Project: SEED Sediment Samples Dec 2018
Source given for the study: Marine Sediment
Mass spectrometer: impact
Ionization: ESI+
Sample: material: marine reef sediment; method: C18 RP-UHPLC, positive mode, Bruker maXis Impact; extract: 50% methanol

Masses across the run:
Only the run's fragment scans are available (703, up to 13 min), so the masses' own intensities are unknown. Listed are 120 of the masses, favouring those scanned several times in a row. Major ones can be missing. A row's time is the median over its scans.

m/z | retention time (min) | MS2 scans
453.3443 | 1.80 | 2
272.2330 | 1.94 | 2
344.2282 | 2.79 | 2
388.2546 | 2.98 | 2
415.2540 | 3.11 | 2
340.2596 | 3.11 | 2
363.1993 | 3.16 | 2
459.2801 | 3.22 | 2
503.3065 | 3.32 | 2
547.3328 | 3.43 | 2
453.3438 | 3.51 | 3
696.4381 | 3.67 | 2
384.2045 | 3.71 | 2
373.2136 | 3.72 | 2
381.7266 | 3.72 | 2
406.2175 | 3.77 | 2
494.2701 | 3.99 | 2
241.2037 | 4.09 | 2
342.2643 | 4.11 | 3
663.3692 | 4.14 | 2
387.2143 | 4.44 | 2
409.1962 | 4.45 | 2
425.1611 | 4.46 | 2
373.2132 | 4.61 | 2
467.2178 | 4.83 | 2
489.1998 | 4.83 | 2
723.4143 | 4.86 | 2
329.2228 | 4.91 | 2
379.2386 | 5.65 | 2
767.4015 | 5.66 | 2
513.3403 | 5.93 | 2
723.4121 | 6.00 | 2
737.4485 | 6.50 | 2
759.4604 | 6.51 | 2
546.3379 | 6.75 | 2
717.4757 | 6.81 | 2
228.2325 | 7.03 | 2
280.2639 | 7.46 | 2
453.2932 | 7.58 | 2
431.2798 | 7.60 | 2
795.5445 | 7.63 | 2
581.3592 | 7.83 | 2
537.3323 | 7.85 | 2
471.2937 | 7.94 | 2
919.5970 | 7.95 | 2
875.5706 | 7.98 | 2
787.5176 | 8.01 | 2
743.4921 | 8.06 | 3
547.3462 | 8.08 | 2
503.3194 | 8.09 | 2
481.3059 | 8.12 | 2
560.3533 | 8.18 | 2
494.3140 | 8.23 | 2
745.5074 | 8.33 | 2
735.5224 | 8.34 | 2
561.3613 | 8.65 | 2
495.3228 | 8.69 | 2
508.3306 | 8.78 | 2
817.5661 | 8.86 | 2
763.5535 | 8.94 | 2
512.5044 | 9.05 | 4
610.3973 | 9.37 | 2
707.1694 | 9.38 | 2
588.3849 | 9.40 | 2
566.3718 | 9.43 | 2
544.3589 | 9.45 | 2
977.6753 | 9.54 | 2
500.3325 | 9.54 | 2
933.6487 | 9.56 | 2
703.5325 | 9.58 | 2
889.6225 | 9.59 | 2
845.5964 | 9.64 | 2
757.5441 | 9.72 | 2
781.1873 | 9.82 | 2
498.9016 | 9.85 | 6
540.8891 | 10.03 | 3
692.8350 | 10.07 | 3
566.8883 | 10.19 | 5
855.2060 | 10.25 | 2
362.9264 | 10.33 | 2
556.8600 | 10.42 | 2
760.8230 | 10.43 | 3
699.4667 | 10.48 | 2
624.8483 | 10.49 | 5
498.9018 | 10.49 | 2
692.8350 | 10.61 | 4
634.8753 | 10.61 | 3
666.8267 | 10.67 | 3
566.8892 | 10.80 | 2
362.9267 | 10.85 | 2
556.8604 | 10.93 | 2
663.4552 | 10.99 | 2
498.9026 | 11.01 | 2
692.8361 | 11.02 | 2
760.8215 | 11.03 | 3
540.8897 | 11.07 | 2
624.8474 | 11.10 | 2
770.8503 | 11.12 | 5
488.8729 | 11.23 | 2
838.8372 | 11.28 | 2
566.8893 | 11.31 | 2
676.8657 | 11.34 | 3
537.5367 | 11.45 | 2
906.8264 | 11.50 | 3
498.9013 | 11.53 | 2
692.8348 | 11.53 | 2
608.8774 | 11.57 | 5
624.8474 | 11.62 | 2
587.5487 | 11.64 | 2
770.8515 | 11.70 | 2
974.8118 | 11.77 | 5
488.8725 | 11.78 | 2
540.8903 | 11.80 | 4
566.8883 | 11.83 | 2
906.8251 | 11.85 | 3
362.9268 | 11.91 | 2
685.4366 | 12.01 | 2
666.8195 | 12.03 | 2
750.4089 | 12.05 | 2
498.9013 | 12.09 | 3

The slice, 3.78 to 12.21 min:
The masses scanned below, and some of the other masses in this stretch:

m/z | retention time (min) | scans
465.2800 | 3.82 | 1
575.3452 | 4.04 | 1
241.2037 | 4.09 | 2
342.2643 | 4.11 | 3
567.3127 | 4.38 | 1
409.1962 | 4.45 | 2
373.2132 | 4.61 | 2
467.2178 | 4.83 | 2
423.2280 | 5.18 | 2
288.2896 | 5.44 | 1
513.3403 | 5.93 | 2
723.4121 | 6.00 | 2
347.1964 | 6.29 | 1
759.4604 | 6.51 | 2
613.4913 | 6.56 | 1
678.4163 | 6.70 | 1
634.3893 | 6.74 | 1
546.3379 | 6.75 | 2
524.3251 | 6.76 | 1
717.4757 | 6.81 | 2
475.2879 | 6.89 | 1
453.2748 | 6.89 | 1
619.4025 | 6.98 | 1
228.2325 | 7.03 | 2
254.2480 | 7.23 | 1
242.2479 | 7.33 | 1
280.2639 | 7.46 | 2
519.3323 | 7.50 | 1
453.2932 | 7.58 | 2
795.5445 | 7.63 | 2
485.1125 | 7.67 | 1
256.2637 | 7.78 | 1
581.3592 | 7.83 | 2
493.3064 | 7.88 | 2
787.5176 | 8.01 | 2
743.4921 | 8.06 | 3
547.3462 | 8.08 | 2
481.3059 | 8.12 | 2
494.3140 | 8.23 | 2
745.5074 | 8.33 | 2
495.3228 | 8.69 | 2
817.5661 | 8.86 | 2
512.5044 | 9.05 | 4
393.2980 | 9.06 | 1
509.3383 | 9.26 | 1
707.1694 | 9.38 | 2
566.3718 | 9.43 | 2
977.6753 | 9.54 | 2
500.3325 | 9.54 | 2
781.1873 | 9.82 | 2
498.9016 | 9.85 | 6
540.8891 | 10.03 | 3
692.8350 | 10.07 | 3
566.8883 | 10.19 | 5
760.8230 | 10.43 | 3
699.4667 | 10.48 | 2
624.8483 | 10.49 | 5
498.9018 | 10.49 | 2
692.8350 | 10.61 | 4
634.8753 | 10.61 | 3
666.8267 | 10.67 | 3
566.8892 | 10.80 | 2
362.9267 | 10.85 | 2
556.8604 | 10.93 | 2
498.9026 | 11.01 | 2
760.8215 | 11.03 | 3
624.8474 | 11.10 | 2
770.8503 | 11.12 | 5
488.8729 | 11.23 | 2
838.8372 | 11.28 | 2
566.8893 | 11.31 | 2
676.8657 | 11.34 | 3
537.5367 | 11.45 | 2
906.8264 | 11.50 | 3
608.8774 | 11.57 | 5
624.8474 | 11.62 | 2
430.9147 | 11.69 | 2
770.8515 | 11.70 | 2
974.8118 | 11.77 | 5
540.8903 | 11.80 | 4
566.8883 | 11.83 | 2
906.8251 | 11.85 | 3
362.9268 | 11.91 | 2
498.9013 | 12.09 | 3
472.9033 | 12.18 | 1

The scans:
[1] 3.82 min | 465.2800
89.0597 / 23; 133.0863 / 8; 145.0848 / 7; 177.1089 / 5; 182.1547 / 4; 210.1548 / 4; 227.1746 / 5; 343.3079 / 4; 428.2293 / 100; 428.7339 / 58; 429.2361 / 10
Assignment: Small ions: 133.0863 C6H13O3+, 89.0597 C4H9O2+.

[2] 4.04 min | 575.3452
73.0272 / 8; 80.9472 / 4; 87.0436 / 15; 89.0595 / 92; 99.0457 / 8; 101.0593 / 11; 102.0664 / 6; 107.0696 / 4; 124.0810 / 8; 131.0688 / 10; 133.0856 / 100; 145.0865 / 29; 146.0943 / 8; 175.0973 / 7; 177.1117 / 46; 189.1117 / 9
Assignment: Small ions: 133.0856 C6H13O3+, 102.0664 C3H8N3O+, 101.0593 C5H9O2+, 89.0595 C4H9O2+, 87.0436 C4H7O2+.

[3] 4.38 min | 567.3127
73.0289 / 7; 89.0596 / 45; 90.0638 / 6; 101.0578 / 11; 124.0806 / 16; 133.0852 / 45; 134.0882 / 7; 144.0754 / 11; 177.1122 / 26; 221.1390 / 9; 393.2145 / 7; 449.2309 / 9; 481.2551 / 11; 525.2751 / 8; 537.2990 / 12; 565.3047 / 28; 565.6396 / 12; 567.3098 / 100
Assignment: Small ions: 89.0596 C4H9O2+, 73.0289 C3H5O2+.

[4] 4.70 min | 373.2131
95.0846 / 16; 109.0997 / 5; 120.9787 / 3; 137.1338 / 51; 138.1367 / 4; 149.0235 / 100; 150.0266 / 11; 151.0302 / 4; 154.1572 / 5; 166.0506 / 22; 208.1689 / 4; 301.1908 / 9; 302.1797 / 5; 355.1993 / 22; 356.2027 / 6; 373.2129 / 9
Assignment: C21H29N2O4+; most likely C21H28N2O4 as [M+H]+. No structure assigned. Likely class: Benzene and substituted derivatives. This scan alone may not settle the call.
Fragment ions:
m/z 373.2129 precursor
m/z 301.1908 C18H25N2O2+ (C3H4O2 lost)
m/z 208.1689 C13H22NO+ (C8H7NO3 lost)
m/z 166.0506 C8H8NO3+
m/z 149.0235 C8H5O3+
m/z 95.0846 C7H11+

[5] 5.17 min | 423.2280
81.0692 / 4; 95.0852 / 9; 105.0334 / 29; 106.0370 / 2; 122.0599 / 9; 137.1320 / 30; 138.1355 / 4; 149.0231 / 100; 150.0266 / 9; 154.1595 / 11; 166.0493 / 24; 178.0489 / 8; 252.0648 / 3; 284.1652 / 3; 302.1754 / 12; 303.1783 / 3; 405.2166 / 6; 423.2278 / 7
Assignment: C25H31N2O4+; most likely C25H30N2O4 as [M+H]+. No structure assigned. Likely class: Benzene and substituted derivatives.
Fragment ions:
m/z 423.2278 precursor
m/z 405.2166 C25H29N2O3+ (H2O lost)
m/z 302.1754 C18H24NO3+ (C7H7NO lost)
m/z 178.0489 C9H8NO3+
m/z 166.0493 C8H8NO3+
m/z 154.1595 C10H20N+
m/z 149.0231 C8H5O3+
m/z 137.1320 C10H17+
m/z 122.0599 C7H8NO+
m/z 105.0334 C7H5O+
m/z 95.0852 C7H11+

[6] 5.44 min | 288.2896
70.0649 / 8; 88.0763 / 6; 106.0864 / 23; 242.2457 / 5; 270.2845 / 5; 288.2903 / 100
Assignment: C17H38NO2+; most likely C17H37NO2 as [M+H]+. No structure assigned.
Possible structures for C17H34O2 [M+NH4]+ (probability):
FA 17:0, CCCCCCCCCCCCCCCCC(=O)O: 0.09
Methyl hexadecanoate, CCCCCCCCCCCCCCCC(=O)OC: 0.05
not listed: 0.86
Fragment ions:
m/z 288.2903 precursor
m/z 106.0864 C4H12NO2+ (C13H26 lost)
m/z 88.0763 C4H10NO+
m/z 70.0649 C4H8N+

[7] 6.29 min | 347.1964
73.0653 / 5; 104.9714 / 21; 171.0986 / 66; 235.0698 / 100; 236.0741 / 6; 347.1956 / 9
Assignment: Ion formula probably C15H33NaO5P+.
Fragment ions:
m/z 347.1956 precursor
m/z 235.0698 C7H17NaO5P+ (C8H16 lost)
m/z 104.9714 H3NaO3P+
m/z 73.0653 C4H9O+

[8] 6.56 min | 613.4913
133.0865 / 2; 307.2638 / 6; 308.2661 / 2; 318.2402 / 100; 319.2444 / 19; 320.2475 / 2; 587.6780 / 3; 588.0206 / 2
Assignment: A weak lead: FA 18:2;O amide, C18H33NO2, [2M+Na]+. Another ion of the same compound would help confirm this.
Fragment ions:
m/z 318.2402 C18H33NNaO2+
m/z 307.2638 C20H35O2+

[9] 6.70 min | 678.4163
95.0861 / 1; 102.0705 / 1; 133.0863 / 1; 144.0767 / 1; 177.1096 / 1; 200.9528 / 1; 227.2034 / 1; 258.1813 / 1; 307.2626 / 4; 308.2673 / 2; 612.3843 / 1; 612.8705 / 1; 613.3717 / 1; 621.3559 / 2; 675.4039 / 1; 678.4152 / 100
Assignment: Small ions: 144.0767 C5H10N3O2+, 133.0863 C6H13O3+.

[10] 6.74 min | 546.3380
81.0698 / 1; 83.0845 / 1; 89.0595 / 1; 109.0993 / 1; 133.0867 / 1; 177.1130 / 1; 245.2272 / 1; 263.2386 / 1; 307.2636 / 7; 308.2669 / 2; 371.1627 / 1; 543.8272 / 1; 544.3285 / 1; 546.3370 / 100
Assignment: Small ions: 89.0595 C4H9O2+, 81.0698 C6H9+.

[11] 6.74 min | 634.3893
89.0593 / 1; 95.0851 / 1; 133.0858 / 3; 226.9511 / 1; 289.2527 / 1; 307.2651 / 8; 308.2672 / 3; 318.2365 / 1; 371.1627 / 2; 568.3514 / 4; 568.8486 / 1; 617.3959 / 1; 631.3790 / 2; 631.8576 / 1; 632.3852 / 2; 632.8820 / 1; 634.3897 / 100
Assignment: Small ions: 133.0858 C6H13O3+, 95.0851 C7H11+, 89.0593 C4H9O2+.

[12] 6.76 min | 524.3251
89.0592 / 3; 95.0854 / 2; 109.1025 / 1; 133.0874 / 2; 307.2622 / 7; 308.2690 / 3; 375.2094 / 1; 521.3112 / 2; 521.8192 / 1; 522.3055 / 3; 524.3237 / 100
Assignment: Small ions: 95.0854 C7H11+, 89.0592 C4H9O2+.

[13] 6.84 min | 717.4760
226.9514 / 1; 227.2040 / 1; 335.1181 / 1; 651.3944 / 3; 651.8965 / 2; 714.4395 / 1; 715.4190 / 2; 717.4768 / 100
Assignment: Ion formula probably C44H66N2O4P+. This scan alone may not settle the call.

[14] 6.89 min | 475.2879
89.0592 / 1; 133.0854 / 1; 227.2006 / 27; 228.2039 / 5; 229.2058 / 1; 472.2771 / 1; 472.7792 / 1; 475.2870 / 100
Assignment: Formula candidates: C28H43O4S+ 0.51. Top candidate: [M+H]+ of C28H42O4S.

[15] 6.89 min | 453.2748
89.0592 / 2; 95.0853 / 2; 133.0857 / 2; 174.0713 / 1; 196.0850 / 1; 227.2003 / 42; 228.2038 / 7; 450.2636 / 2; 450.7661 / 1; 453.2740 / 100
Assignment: [M+H]+ of C27H36N2O4; best candidate, uncertain: Repaglinide, CCOc1cc(CC(=O)NC(CC(C)C)c2ccccc2N2CCCCC2)ccc1C(=O)O. This scan alone may not settle the call.
Possible structures for C27H36N2O4 [M+H]+ (probability):
Repaglinide, CCOc1cc(CC(=O)NC(CC(C)C)c2ccccc2N2CCCCC2)ccc1C(=O)O: 0.56
not listed: 0.44
Fragment ions:
m/z 453.2740 precursor
m/z 227.2003 C14H27O2+
m/z 95.0853 C7H11+

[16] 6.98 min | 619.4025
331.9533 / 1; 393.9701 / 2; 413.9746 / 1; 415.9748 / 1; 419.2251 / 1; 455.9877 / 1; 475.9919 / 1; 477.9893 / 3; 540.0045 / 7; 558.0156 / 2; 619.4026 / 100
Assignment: Ion formula probably C30H60NaO11+.

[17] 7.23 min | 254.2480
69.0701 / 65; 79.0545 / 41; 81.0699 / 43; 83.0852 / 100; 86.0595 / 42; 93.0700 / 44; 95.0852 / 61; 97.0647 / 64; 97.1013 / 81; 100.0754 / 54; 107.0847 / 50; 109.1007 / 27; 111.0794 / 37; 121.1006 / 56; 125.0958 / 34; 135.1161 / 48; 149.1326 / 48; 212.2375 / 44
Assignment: The ion is C16H32NO+.
Fragment ions:
m/z 212.2375 C14H30N+ (C2H2O lost)
m/z 135.1161 C10H15+
m/z 125.0958 C8H13O+ (C8H19N lost)
m/z 121.1006 C9H13+
m/z 111.0794 C7H11O+ (C9H21N lost)
m/z 109.1007 C8H13+ (C8H19NO lost)
m/z 107.0847 C8H11+
m/z 100.0754 C5H10NO+ (C11H22 lost)
m/z 97.1013 C7H13+ (C9H19NO lost)
m/z 97.0647 C6H9O+ (C10H23N lost)
m/z 95.0852 C7H11+ (C9H21NO lost)
m/z 93.0700 C7H9+
m/z 86.0595 C4H8NO+ (C12H24 lost)
m/z 83.0852 C6H11+ (C10H21NO lost)
m/z 81.0699 C6H9+ (C10H23NO lost)
m/z 79.0545 C6H7+
m/z 69.0701 C5H9+ (C11H23NO lost)

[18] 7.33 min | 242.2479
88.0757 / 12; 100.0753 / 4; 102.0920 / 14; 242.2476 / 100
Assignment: C15H32NO+; most likely C15H31NO as [M+H]+. No structure assigned.
Possible structures for C15H31NO [M+H]+ (probability):
N-tridecylacetamide, CCCCCCCCCCCCCNC(C)=O: 0.24
Pentadecanamide, CCCCCCCCCCCCCCC(N)=O: 0.09
N-methyltetradecanamide, CCCCCCCCCCCCCC(=O)NC: 0.06
not listed: 0.61
Fragment ions:
m/z 242.2476 precursor
m/z 102.0920 C5H12NO+ (C10H20 lost)
m/z 100.0753 C5H10NO+ (C10H22 lost)
m/z 88.0757 C4H10NO+ (C11H22 lost)

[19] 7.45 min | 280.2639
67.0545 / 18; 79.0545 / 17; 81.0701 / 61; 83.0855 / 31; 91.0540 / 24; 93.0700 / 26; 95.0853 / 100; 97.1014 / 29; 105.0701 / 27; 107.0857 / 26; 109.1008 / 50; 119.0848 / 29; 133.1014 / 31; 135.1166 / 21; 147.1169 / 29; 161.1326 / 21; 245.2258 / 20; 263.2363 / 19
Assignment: Likely the lipid FA 18:2 amide (C18H33NO, [M+H]+).
Fragment ions:
m/z 263.2363 C18H31O+ (NH3 lost)
m/z 245.2258 C18H29+ (H2O + NH3 lost)
m/z 147.1169 C11H15+
m/z 135.1166 C10H15+ (C8H19NO lost)
m/z 133.1014 C10H13+
m/z 119.0848 C9H11+
m/z 109.1008 C8H13+ (C10H21NO lost)
m/z 107.0857 C8H11+ (C10H23NO lost)
m/z 105.0701 C8H9+
m/z 97.1014 C7H13+ (C11H21NO lost)
m/z 95.0853 C7H11+ (C11H23NO lost)
m/z 93.0700 C7H9+ (C11H25NO lost)
m/z 91.0540 C7H7+
m/z 83.0855 C6H11+ (C12H23NO lost)
m/z 81.0701 C6H9+ (C12H25NO lost)
m/z 79.0545 C6H7+
m/z 67.0545 C5H7+

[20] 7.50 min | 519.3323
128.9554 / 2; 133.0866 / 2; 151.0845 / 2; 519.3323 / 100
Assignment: Ion formula probably C30H47O7+.

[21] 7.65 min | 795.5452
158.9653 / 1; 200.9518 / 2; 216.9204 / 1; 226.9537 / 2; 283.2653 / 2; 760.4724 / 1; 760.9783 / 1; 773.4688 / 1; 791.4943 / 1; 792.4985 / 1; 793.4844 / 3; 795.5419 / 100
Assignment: Ion formula probably C39H80NaO14+. Another ion of the same compound would help confirm this.

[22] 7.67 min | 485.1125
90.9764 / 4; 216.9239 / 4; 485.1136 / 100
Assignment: The ion is C23H21F3N2NaO3S+. Another ion of the same compound would help confirm this.

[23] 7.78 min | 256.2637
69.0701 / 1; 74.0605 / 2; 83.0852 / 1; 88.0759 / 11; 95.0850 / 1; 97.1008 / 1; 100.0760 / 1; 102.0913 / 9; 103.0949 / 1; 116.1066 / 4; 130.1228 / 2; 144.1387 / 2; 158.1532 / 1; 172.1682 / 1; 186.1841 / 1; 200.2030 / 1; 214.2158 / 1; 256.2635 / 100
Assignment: Likely Palmitamide, CCCCCCCCCCCCCCCC(N)=O or a close isomer (C16H33NO, [M+H]+). Likely class: Fatty Acyls.
Fragment ions:
m/z 256.2635 precursor
m/z 214.2158 C13H28NO+ (C3H6 lost)
m/z 186.1841 C11H24NO+ (C5H10 lost)
m/z 158.1532 C9H20NO+ (C7H14 lost)
m/z 144.1387 C8H18NO+ (C8H16 lost)
m/z 130.1228 C7H16NO+ (C9H18 lost)
m/z 116.1066 C6H14NO+ (C10H20 lost)
m/z 102.0913 C5H12NO+ (C11H22 lost)
m/z 100.0760 C5H10NO+ (C11H24 lost)
m/z 97.1008 C7H13+ (C9H21NO lost)
m/z 95.0850 C7H11+
m/z 88.0759 C4H10NO+ (C12H24 lost)
m/z 83.0852 C6H11+ (C10H23NO lost)
m/z 74.0605 C3H8NO+ (C13H26 lost)
m/z 69.0701 C5H9+ (C11H25NO lost)

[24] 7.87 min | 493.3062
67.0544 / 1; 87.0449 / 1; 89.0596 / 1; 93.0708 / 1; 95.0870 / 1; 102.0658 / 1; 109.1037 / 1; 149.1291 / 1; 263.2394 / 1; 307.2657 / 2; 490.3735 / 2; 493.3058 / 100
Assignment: Ion formula probably C30H41N2O4+. This scan alone may not settle the call.

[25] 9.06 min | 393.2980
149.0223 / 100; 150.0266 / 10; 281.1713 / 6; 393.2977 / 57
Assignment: The ion is C22H42NaO4+. This scan alone may not settle the call.

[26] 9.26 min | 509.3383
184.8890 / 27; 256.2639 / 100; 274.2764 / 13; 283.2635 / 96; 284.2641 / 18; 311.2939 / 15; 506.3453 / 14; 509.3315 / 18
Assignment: Formula candidates: C31H45N2O4+ 0.09.

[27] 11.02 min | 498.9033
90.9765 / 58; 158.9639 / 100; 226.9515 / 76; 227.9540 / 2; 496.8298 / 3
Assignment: Reads as salt cluster ion.

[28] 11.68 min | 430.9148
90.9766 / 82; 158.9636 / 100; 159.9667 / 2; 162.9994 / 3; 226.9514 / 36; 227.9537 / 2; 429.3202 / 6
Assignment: Reads as salt cluster ion.

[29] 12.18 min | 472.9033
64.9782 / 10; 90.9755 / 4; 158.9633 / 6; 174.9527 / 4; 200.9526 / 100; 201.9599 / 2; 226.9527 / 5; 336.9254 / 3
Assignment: Reads as inorganic or metal-containing ion.

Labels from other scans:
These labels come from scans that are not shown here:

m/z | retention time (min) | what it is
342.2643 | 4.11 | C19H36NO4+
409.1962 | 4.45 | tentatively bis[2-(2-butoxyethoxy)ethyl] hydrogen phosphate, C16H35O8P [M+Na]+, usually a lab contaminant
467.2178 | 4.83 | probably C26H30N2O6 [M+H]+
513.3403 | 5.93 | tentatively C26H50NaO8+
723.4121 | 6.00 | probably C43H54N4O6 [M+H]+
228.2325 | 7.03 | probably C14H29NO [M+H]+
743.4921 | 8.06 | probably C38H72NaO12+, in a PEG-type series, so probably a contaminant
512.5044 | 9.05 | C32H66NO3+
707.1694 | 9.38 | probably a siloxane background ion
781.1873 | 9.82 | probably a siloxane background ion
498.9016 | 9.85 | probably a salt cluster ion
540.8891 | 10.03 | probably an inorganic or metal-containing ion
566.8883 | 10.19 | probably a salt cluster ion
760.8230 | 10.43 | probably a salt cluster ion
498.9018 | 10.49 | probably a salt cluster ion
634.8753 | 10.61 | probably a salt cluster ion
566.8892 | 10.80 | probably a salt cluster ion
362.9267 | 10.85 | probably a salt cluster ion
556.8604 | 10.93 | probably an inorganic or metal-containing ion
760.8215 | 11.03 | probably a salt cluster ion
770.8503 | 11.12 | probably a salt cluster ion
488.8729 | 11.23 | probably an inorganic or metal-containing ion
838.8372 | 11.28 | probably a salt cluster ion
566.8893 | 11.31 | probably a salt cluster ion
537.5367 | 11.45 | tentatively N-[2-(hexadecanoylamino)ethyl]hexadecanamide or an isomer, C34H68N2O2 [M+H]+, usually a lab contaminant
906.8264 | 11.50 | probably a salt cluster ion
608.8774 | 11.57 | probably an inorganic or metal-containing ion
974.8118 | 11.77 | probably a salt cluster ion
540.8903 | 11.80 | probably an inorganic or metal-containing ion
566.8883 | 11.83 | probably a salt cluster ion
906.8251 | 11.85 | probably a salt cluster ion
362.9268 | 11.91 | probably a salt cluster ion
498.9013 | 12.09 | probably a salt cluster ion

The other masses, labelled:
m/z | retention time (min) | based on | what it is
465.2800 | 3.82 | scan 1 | no label
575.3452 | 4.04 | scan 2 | no label
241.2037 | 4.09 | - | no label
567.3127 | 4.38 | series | probably an ethoxylated polymer, in a series with steps of C2H4O
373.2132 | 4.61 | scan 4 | probably C21H28N2O4 [M+H]+
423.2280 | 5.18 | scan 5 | probably C25H30N2O4 [M+H]+
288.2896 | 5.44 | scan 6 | probably C17H37NO2 [M+H]+
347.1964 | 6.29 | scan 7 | tentatively C15H33NaO5P+
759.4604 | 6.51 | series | probably an ethoxylated polymer, in a series with steps of C2H4O
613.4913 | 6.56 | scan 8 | tentatively FA 18:2;O amide, C18H33NO2 [2M+Na]+
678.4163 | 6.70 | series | probably an ethoxylated polymer, in a series with steps of C2H4O
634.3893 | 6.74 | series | probably an ethoxylated polymer, in a series with steps of C2H4O
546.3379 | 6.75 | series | probably an ethoxylated polymer, in a series with steps of C2H4O
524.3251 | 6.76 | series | probably an ethoxylated polymer, in a series with steps of C2H4O
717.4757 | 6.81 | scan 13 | tentatively C44H66N2O4P+
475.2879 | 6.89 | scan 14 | no label
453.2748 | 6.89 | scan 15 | tentatively Repaglinide, C27H36N2O4 [M+H]+
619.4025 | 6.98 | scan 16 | tentatively C30H60NaO11+, in a PEG-type series, so probably a contaminant
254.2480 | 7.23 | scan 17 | C16H32NO+
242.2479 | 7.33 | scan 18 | probably C15H31NO [M+H]+
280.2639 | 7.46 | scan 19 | likely FA 18:2 amide, C18H33NO [M+H]+
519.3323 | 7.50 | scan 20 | tentatively C30H47O7+, in a PEG-type series, so probably a contaminant
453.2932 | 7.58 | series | probably an ethoxylated polymer, in a series with steps of C2H4O
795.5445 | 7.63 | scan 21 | tentatively C39H80NaO14+
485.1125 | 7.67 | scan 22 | probably C23H21F3N2NaO3S+
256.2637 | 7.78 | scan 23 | likely Palmitamide or an isomer, C16H33NO [M+H]+, usually a lab contaminant
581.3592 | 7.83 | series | probably an ethoxylated polymer, in a series with steps of C2H4O
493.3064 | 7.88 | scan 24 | tentatively C30H41N2O4+
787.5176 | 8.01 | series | probably an ethoxylated polymer, in a series with steps of C2H4O
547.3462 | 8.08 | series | probably an ethoxylated polymer, in a series with steps of C2H4O
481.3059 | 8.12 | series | probably an ethoxylated polymer, in a series with steps of C2H4O
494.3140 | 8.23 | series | probably an ethoxylated polymer, in a series with steps of C2H4O
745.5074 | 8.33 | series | probably an ethoxylated polymer, in a series with steps of C2H4O
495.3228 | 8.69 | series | probably an ethoxylated polymer, in a series with steps of C2H4O
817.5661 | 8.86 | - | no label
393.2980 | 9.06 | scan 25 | probably C22H42NaO4+
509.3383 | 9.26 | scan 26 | no label
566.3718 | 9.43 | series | probably an ethoxylated polymer, in a series with steps of C2H4O
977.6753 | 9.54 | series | probably an ethoxylated polymer, in a series with steps of C2H4O
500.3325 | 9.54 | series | probably an ethoxylated polymer, in a series with steps of C2H4O
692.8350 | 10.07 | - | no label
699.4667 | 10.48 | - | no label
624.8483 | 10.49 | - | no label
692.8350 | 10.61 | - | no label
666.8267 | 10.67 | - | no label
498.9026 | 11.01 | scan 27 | probably a salt cluster ion
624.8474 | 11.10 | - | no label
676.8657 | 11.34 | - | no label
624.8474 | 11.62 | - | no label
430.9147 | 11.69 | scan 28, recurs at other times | probably a salt cluster ion (perhaps background, or a peak's tail)
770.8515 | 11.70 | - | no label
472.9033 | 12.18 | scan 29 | probably an inorganic or metal-containing ion